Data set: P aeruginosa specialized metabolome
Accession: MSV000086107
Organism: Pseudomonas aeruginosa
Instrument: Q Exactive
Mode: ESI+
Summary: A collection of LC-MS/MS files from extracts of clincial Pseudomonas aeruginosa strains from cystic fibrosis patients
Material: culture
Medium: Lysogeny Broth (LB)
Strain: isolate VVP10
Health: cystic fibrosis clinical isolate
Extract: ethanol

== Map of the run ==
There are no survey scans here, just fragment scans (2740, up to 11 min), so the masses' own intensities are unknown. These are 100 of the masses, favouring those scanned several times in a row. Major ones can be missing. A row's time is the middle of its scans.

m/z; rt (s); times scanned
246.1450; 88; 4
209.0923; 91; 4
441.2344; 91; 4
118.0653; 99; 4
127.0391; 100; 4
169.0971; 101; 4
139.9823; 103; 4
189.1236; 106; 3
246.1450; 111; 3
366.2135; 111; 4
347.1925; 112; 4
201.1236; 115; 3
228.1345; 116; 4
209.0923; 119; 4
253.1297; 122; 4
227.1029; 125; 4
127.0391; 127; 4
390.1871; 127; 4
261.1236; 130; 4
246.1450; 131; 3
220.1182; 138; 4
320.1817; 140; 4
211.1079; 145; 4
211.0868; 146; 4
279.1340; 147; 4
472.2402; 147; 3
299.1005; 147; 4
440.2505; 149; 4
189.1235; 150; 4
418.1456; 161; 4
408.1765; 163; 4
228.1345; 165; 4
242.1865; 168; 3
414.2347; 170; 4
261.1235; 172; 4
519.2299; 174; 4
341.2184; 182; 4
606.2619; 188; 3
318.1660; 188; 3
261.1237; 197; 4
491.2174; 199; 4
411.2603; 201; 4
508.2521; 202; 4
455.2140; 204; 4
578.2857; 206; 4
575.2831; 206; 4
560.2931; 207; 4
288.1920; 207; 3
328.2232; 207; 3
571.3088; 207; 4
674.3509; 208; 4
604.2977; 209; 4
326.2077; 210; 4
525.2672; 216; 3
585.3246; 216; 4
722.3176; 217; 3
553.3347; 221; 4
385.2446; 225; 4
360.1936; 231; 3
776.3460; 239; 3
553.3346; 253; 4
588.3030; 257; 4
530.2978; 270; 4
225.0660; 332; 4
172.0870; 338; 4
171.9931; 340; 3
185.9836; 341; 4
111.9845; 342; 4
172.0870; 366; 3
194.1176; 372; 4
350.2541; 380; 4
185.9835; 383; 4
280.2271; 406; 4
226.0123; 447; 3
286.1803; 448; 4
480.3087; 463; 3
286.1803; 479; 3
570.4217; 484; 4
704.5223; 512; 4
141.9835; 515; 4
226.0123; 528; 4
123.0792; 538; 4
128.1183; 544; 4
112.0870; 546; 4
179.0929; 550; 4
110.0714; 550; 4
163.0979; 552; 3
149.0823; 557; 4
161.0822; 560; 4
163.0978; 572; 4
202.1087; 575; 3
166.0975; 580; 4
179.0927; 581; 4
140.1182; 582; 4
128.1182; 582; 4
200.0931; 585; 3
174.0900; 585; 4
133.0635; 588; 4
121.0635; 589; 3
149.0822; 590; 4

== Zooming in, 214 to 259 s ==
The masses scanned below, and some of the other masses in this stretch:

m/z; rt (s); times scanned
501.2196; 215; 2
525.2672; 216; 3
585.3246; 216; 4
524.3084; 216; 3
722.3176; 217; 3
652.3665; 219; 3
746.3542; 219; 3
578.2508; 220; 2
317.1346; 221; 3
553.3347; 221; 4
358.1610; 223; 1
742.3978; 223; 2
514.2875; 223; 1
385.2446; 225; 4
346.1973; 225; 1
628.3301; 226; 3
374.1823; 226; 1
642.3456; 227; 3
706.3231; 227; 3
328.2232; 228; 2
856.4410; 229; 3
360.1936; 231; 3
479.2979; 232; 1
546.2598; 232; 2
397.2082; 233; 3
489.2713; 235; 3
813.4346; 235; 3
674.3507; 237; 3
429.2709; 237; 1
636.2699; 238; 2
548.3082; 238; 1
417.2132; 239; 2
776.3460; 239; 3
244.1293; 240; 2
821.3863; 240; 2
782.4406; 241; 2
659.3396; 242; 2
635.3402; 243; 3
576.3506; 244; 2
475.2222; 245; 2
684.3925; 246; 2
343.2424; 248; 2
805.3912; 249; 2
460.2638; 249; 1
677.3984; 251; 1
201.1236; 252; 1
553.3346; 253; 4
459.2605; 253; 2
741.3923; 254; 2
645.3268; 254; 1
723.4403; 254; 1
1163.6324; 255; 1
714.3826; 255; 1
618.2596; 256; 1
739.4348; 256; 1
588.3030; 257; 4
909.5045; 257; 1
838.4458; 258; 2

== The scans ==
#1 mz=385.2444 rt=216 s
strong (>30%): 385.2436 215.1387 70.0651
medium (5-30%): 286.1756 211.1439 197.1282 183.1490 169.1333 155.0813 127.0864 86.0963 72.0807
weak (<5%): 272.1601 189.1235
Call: C18H33N4O5+; most likely C18H32N4O5 as [M+H]+. No structure assigned. (p = 0.83).
Peak assignments: 70.0651 C4H8N+; 72.0807 C4H10N+; 86.0963 C5H12N+; 127.0864 C6H11N2O+; 155.0813 C7H11N2O2+; 169.1333 C9H17N2O+; 183.1490 C10H19N2O+; 197.1282 C10H17N2O2+; 211.1439 C11H19N2O2+; 215.1387 C10H19N2O3+; 286.1756 C13H24N3O4+ loss of C5H9NO; 385.2436 precursor

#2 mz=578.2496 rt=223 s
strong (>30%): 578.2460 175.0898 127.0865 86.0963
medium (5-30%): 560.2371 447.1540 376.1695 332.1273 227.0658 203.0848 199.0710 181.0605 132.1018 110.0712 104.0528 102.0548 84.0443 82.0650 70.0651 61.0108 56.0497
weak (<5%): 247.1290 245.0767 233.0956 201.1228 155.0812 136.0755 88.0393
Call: C23H40N5O10S+; most likely C23H39N5O10S as [M+H]+. No structure assigned. (p = 0.98). Class: Carboxylic acids and derivatives.
Possible structures for C23H39N5O10S [M+H]+ (probability): 0.10 CCC(C)C(NC(=O)C(CC(=O)O)NC(=O)C(CCC(=O)O)NC(=O)C(CCSC)NC(=O)C(C)N)C(=O)O (in silico); 0.90 something else
Peak assignments: 56.0497 C3H6N+; 61.0108 C2H5S+; 70.0651 C4H8N+; 82.0650 C5H8N+; 84.0443 C4H6NO+; 86.0963 C5H12N+; 102.0548 C4H8NO2+; 104.0528 C4H10NS+; 110.0712 C5H8N3+; 127.0865 C6H11N2O+; 132.1018 C6H14NO2+; 136.0755 C8H10NO+; 155.0812 C7H11N2O2+; 175.0898 C7H15N2OS+; 181.0605 C8H9N2O3+; 199.0710 C8H11N2O4+; 201.1228 C9H17N2O3+; 227.0658 C9H11N2O5+; 247.1290 C10H19N2O5+; 332.1273 C13H22N3O5S+; 447.1540 C17H27N4O8S+; 560.2371 C23H38N5O9S+ loss of H2O; 578.2460 precursor

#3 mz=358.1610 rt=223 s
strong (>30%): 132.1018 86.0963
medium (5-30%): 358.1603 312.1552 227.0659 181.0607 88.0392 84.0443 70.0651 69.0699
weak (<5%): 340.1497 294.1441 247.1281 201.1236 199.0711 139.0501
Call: C15H24N3O7+; most likely C15H23N3O7 as [M+H]+. No structure assigned. (p = 0.92).
Possible structures for C15H23N3O7 [M+H]+ (probability): 0.14 CCC(C)C(NC(=O)C(CC(=O)O)NC(=O)C1CCC(=O)N1)C(=O)O (in silico); 0.86 something else
Peak assignments: 69.0699 C5H9+; 70.0651 C4H8N+; 84.0443 C4H6NO+; 86.0963 C5H12N+; 88.0392 C3H6NO2+; 132.1018 C6H14NO2+; 139.0501 C6H7N2O2+; 181.0607 C8H9N2O3+; 227.0659 C9H11N2O5+; 312.1552 C14H22N3O5+ loss of CH2O2; 358.1603 precursor

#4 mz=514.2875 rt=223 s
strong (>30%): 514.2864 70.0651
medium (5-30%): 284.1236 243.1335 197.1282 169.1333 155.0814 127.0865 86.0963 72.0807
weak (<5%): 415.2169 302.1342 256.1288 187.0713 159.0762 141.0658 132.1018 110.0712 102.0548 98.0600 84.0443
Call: C23H40N5O8+; most likely C23H39N5O8 as [M+H]+. No structure assigned. (p = 1.00).
Possible structures for C23H39N5O8 [M+H]+ (probability): 0.09 CC(C)CC(NC(=O)C(CCC(=O)O)NC(=O)CNC(=O)C1CCCN1C(=O)C(N)C(C)C)C(=O)O (in silico); 0.04 CCC(C)C(NC(=O)C(CCC(=O)O)NC(=O)CNC(=O)C1CCCN1C(=O)C(N)C(C)C)C(=O)O (in silico); 0.87 something else
Peak assignments: 70.0651 C4H8N+; 72.0807 C4H10N+; 84.0443 C4H6NO+; 86.0963 C5H12N+; 102.0548 C4H8NO2+; 127.0865 C6H11N2O+; 155.0814 C7H11N2O2+; 169.1333 C9H17N2O+; 187.0713 C7H11N2O4+; 197.1282 C10H17N2O2+; 243.1335 C11H19N2O4+; 284.1236 C12H18N3O5+; 514.2864 precursor

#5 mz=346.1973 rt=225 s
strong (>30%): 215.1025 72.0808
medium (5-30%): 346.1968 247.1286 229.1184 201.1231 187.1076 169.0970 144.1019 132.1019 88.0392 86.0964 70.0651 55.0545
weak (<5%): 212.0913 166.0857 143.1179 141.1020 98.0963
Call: C15H28N3O6+; most likely C15H27N3O6 as [M+H]+. No structure assigned. (p = 0.99). Class: Polypeptides.
Possible structures for C15H27N3O6 [M+H]+ (probability): 0.09 Val-Asp-Ile, CCC(C)C(NC(=O)C(CC(=O)O)NC(=O)C(N)C(C)C)C(=O)O; 0.07 Val-Asp-Leu, CC(C)CC(NC(=O)C(CC(=O)O)NC(=O)C(N)C(C)C)C(=O)O; 0.84 something else
Peak assignments: 55.0545 C4H7+; 70.0651 C4H8N+; 72.0808 C4H10N+; 86.0964 C5H12N+; 88.0392 C3H6NO2+; 132.1019 C6H14NO2+; 144.1019 C7H14NO2+; 169.0970 C8H13N2O2+; 187.1076 C8H15N2O3+; 201.1231 C9H17N2O3+; 215.1025 C9H15N2O4+; 229.1184 C10H17N2O4+; 247.1286 C10H19N2O5+ loss of C5H9NO; 346.1968 precursor

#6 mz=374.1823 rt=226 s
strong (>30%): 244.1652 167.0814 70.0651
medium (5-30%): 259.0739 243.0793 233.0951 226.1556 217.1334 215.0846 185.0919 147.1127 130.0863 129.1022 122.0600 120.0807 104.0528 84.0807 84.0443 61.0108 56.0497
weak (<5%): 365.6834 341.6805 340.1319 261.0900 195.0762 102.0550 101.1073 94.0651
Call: Tentative composition C18H24N5O4+. (p = 0.64).
Peak assignments: 56.0497 C3H6N+; 70.0651 C4H8N+; 84.0443 C4H6NO+; 84.0807 C5H10N+; 102.0550 C4H8NO2+; 120.0807 C8H10N+; 122.0600 C7H8NO+; 129.1022 C6H13N2O+; 130.0863 C6H12NO2+; 147.1127 C6H15N2O2+; 167.0814 C8H11N2O2+; 185.0919 C8H13N2O3+; 217.1334 C13H17N2O+; 226.1556 C11H20N3O2+

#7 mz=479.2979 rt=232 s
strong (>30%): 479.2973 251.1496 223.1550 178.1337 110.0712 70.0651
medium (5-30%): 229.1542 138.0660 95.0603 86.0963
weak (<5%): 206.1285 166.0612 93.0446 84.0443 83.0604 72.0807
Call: Ion formula C23H39N6O5+; adduct and structure open. (p = 1.00). Class: Polypeptides.
Peak assignments: 70.0651 C4H8N+; 86.0963 C5H12N+; 95.0603 C5H7N2+; 110.0712 C5H8N3+; 138.0660 C6H8N3O+; 178.1337 C10H16N3+; 206.1285 C11H16N3O+; 223.1550 C11H19N4O+; 229.1542 C11H21N2O3+; 251.1496 C12H19N4O2+; 479.2973 precursor

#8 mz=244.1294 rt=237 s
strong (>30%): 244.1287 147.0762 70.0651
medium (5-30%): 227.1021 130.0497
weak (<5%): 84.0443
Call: Ion formula C10H18N3O4+; adduct and structure open. (p = 1.00). Class: Carboxylic acids and derivatives.
Peak assignments: 70.0651 C4H8N+; 84.0443 C4H6NO+; 130.0497 C5H8NO3+; 147.0762 C5H11N2O3+ loss of C5H7NO; 227.1021 C10H15N2O4+ loss of NH3; 244.1287 precursor

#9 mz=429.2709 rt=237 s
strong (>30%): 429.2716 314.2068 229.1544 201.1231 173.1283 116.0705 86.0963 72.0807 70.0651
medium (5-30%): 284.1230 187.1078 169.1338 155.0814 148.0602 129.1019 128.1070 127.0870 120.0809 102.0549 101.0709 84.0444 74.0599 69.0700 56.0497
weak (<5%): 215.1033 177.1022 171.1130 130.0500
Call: C20H37N4O6+; most likely C20H36N4O6 as [M+H]+. No structure assigned. (p = 0.99).
Peak assignments: 56.0497 C3H6N+; 69.0700 C5H9+; 70.0651 C4H8N+; 72.0807 C4H10N+; 74.0599 C3H8NO+; 84.0444 C4H6NO+; 86.0963 C5H12N+; 101.0709 C4H9N2O+; 102.0549 C4H8NO2+; 116.0705 C5H10NO2+; 120.0809 C8H10N+; 127.0870 C6H11N2O+; 128.1070 C7H14NO+; 129.1019 C6H13N2O+; 130.0500 C5H8NO3+; 148.0602 C5H10NO4+; 155.0814 C7H11N2O2+; 169.1338 C9H17N2O+; 171.1130 C8H15N2O2+; 173.1283 C8H17N2O2+; 177.1022 C10H13N2O+; 187.1078 C8H15N2O3+; 201.1231 C9H17N2O3+; 215.1033 C9H15N2O4+; 229.1544 C11H21N2O3+; 284.1230 C12H18N3O5+; 314.2068 C15H28N3O4+; 429.2716 precursor

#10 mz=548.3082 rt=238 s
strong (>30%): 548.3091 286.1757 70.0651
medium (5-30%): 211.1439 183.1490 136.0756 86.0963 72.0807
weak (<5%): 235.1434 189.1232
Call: Ion formula C27H42N5O7+; adduct and structure open. (p = 1.00). Class: Polypeptides.
Peak assignments: 70.0651 C4H8N+; 72.0807 C4H10N+; 86.0963 C5H12N+; 136.0756 C8H10NO+; 183.1490 C10H19N2O+; 189.1232 C8H17N2O3+; 211.1439 C11H19N2O2+; 235.1434 C13H19N2O2+; 286.1757 C13H24N3O4+; 548.3091 precursor

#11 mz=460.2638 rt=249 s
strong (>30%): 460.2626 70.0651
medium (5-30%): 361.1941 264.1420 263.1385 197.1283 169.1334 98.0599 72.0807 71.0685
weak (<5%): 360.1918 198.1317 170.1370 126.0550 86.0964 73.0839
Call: C24H35N4O5+; most likely C24H34N4O5 as [M+H]+. No structure assigned. (p = 0.93) Class: Polypeptides. What was isolated is the M+1 isotope of that ion.

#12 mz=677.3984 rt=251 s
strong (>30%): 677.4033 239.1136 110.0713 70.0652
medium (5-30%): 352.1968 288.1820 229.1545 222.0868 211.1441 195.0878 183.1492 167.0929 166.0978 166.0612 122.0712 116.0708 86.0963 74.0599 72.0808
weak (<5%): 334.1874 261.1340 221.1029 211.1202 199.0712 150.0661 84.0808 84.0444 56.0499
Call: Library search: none. Formula: undetermined. By mass alone: 167.0929 C7H11N4O+, 166.0978 C8H12N3O+, 122.0712 C6H8N3+, 116.0708 C5H10NO2+, 110.0713 C5H8N3+, 86.0963 C5H12N+, 74.0599 C3H8NO+, 72.0808 C4H10N+, 70.0652 C4H8N+. Often a marker: 110.0713 (histidine immonium), 86.0963 (leucine or isoleucine immonium), 70.0652 (proline immonium); isomers are possible.

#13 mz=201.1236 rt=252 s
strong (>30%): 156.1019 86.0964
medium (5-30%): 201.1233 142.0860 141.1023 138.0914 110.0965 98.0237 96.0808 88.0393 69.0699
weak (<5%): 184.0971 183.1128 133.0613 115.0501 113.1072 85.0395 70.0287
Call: Tentative composition C9H17N2O3+. (p = 0.89).
Peak assignments: 69.0699 C5H9+; 85.0395 C3H5N2O+; 86.0964 C5H12N+; 88.0393 C3H6NO2+; 96.0808 C6H10N+; 98.0237 C4H4NO2+; 110.0965 C7H12N+ loss of C2H5NO3; 113.1072 C6H13N2+ loss of C3H4O3; 138.0914 C8H12NO+ loss of CH5NO2; 141.1023 C7H13N2O+ loss of C2H4O2; 142.0860 C7H12NO2+ loss of C2H5NO; 156.1019 C8H14NO2+ loss of CH3NO; 183.1128 C9H15N2O2+ loss of H2O; 201.1233 precursor

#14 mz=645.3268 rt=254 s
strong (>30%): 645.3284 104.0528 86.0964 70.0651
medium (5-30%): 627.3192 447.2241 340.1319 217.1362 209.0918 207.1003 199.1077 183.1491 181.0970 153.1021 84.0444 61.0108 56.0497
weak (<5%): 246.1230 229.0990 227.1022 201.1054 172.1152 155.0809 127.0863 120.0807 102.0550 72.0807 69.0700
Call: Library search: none. Formula: undetermined. By mass alone: 153.1021 C8H13N2O+, 127.0863 C6H11N2O+, 120.0807 C8H10N+, 86.0964 C5H12N+, 84.0444 C4H6NO+, 70.0651 C4H8N+, 56.0497 C3H6N+. Often a marker: 86.0964 (leucine or isoleucine immonium), 70.0651 (proline immonium); isomers are possible.

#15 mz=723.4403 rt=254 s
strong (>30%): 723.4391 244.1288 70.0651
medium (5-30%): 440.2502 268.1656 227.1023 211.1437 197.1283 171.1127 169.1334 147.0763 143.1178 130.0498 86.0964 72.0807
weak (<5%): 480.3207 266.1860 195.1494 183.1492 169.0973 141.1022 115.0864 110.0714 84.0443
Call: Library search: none. Formula: undetermined. By mass alone: 171.1127 C8H15N2O2+, 169.1334 C9H17N2O+, 147.0763 C5H11N2O3+, 143.1178 C7H15N2O+, 130.0498 C5H8NO3+, 86.0964 C5H12N+, 72.0807 C4H10N+, 70.0651 C4H8N+. Often a marker: 86.0964 (leucine or isoleucine immonium), 70.0651 (proline immonium); isomers are possible.

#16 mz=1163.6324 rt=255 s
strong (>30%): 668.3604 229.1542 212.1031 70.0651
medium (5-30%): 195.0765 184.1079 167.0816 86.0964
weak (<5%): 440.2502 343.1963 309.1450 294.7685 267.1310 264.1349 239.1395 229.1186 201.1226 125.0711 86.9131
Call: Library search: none. Formula: undetermined. By mass alone: 167.0816 C8H11N2O2+, 86.0964 C5H12N+, 70.0651 C4H8N+. Often a marker: 70.0651 (proline immonium); isomers are possible.

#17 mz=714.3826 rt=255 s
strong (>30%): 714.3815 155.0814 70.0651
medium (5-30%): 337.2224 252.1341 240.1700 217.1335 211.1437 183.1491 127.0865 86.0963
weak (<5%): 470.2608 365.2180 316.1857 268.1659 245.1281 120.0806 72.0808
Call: Tentative composition C35H52N7O9+. Another ion of the same compound would help confirm this. (p = 0.87).
Peak assignments: 70.0651 C4H8N+; 86.0963 C5H12N+; 120.0806 C8H10N+; 127.0865 C6H11N2O+; 155.0814 C7H11N2O2+; 183.1491 C10H19N2O+; 211.1437 C11H19N2O2+; 217.1335 C13H17N2O+; 240.1700 C12H22N3O2+; 252.1341 C12H18N3O3+; 316.1857 C14H26N3O5+; 470.2608 C21H36N5O7+; 714.3815 precursor

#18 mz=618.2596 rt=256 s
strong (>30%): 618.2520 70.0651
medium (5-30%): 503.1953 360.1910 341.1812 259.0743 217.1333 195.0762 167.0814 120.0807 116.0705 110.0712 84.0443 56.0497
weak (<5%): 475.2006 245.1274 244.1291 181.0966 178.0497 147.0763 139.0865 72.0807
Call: C29H40N5O8S+; most likely C29H39N5O8S as [M+H]+. No structure assigned. (p = 0.73).
Peak assignments: 56.0497 C3H6N+; 70.0651 C4H8N+; 84.0443 C4H6NO+; 110.0712 C5H8N3+; 116.0705 C5H10NO2+; 120.0807 C8H10N+; 167.0814 C8H11N2O2+; 195.0762 C9H11N2O3+; 217.1333 C13H17N2O+; 244.1291 C10H18N3O4+; 245.1274 C14H17N2O2+; 341.1812 C15H25N4O5+; 503.1953 C24H31N4O6S+; 618.2520 precursor

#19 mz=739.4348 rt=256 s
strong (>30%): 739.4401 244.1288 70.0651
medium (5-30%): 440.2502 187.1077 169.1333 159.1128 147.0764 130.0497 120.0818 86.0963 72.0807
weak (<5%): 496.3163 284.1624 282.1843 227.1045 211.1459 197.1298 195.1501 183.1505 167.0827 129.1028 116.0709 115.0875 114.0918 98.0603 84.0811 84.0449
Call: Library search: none. Formula: undetermined. By mass alone: 169.1333 C9H17N2O+, 159.1128 C7H15N2O2+, 147.0764 C5H11N2O3+, 130.0497 C5H8NO3+, 86.0963 C5H12N+, 72.0807 C4H10N+, 70.0651 C4H8N+. Often a marker: 86.0963 (leucine or isoleucine immonium), 70.0651 (proline immonium); isomers are possible.

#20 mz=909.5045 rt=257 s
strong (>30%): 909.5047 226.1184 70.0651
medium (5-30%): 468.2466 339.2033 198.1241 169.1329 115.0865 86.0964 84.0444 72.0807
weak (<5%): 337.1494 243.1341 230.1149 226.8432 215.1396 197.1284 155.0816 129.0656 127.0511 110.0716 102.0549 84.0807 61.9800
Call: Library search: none. Formula: undetermined. By mass alone: 115.0865 C5H11N2O+, 86.0964 C5H12N+, 84.0444 C4H6NO+, 72.0807 C4H10N+, 70.0651 C4H8N+. Often a marker: 70.0651 (proline immonium); isomers are possible.

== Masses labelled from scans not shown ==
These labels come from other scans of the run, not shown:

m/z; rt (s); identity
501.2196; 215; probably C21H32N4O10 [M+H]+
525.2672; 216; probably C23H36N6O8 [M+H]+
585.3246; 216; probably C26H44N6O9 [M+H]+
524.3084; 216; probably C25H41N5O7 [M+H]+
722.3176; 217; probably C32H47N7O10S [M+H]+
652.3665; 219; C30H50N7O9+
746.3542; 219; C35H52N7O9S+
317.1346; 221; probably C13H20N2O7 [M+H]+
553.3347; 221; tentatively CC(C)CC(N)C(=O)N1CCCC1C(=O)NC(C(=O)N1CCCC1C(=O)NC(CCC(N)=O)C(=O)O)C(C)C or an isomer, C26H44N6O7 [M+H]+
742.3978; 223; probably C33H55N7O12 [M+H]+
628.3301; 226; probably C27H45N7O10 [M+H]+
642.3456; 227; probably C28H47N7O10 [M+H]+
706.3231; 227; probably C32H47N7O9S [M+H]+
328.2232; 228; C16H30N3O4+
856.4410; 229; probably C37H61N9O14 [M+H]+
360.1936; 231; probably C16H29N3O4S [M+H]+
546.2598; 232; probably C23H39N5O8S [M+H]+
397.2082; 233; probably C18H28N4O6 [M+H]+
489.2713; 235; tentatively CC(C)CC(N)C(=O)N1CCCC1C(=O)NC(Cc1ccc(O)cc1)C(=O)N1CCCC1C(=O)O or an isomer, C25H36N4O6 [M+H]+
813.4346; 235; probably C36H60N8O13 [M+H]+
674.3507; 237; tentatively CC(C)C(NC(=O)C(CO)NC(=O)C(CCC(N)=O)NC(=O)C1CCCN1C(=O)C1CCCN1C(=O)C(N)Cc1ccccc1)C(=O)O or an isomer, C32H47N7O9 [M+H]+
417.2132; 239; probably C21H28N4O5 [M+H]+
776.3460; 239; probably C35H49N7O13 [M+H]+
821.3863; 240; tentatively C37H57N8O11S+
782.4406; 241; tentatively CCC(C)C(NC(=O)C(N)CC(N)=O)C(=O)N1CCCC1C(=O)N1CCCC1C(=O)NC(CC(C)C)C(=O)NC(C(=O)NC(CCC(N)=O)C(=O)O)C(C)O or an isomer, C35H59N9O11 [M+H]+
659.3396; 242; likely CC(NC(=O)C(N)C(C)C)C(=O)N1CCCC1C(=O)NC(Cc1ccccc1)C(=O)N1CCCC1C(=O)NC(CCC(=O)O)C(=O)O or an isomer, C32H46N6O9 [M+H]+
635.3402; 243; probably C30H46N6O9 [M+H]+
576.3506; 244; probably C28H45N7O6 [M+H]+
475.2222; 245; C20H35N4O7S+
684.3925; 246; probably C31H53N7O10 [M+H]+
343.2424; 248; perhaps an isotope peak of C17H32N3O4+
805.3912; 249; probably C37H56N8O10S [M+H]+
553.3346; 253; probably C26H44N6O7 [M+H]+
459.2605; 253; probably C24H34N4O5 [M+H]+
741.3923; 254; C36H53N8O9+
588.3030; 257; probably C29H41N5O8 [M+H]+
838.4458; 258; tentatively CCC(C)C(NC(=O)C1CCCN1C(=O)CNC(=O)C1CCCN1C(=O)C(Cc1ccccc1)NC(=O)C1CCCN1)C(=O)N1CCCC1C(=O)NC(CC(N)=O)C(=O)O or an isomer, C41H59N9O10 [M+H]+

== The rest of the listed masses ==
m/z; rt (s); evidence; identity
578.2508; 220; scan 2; probably C23H39N5O10S [M+H]+
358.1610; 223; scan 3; probably C15H23N3O7 [M+H]+
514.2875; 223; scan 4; probably C23H39N5O8 [M+H]+
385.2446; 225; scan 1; probably C18H32N4O5 [M+H]+
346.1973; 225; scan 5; probably C15H27N3O6 [M+H]+
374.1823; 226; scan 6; tentatively C18H24N5O4+
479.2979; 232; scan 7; C23H39N6O5+
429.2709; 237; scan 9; probably C20H36N4O6 [M+H]+
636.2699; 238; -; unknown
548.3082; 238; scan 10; C27H42N5O7+
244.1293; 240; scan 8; C10H18N3O4+
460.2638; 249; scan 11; perhaps an isotope peak of C24H35N4O5+
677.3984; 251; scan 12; unknown
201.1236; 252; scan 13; tentatively C9H17N2O3+
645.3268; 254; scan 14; unknown
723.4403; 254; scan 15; unknown
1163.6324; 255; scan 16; unknown
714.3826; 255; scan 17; tentatively C35H52N7O9+
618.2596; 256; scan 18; probably C29H39N5O8S [M+H]+
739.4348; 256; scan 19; unknown
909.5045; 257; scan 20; unknown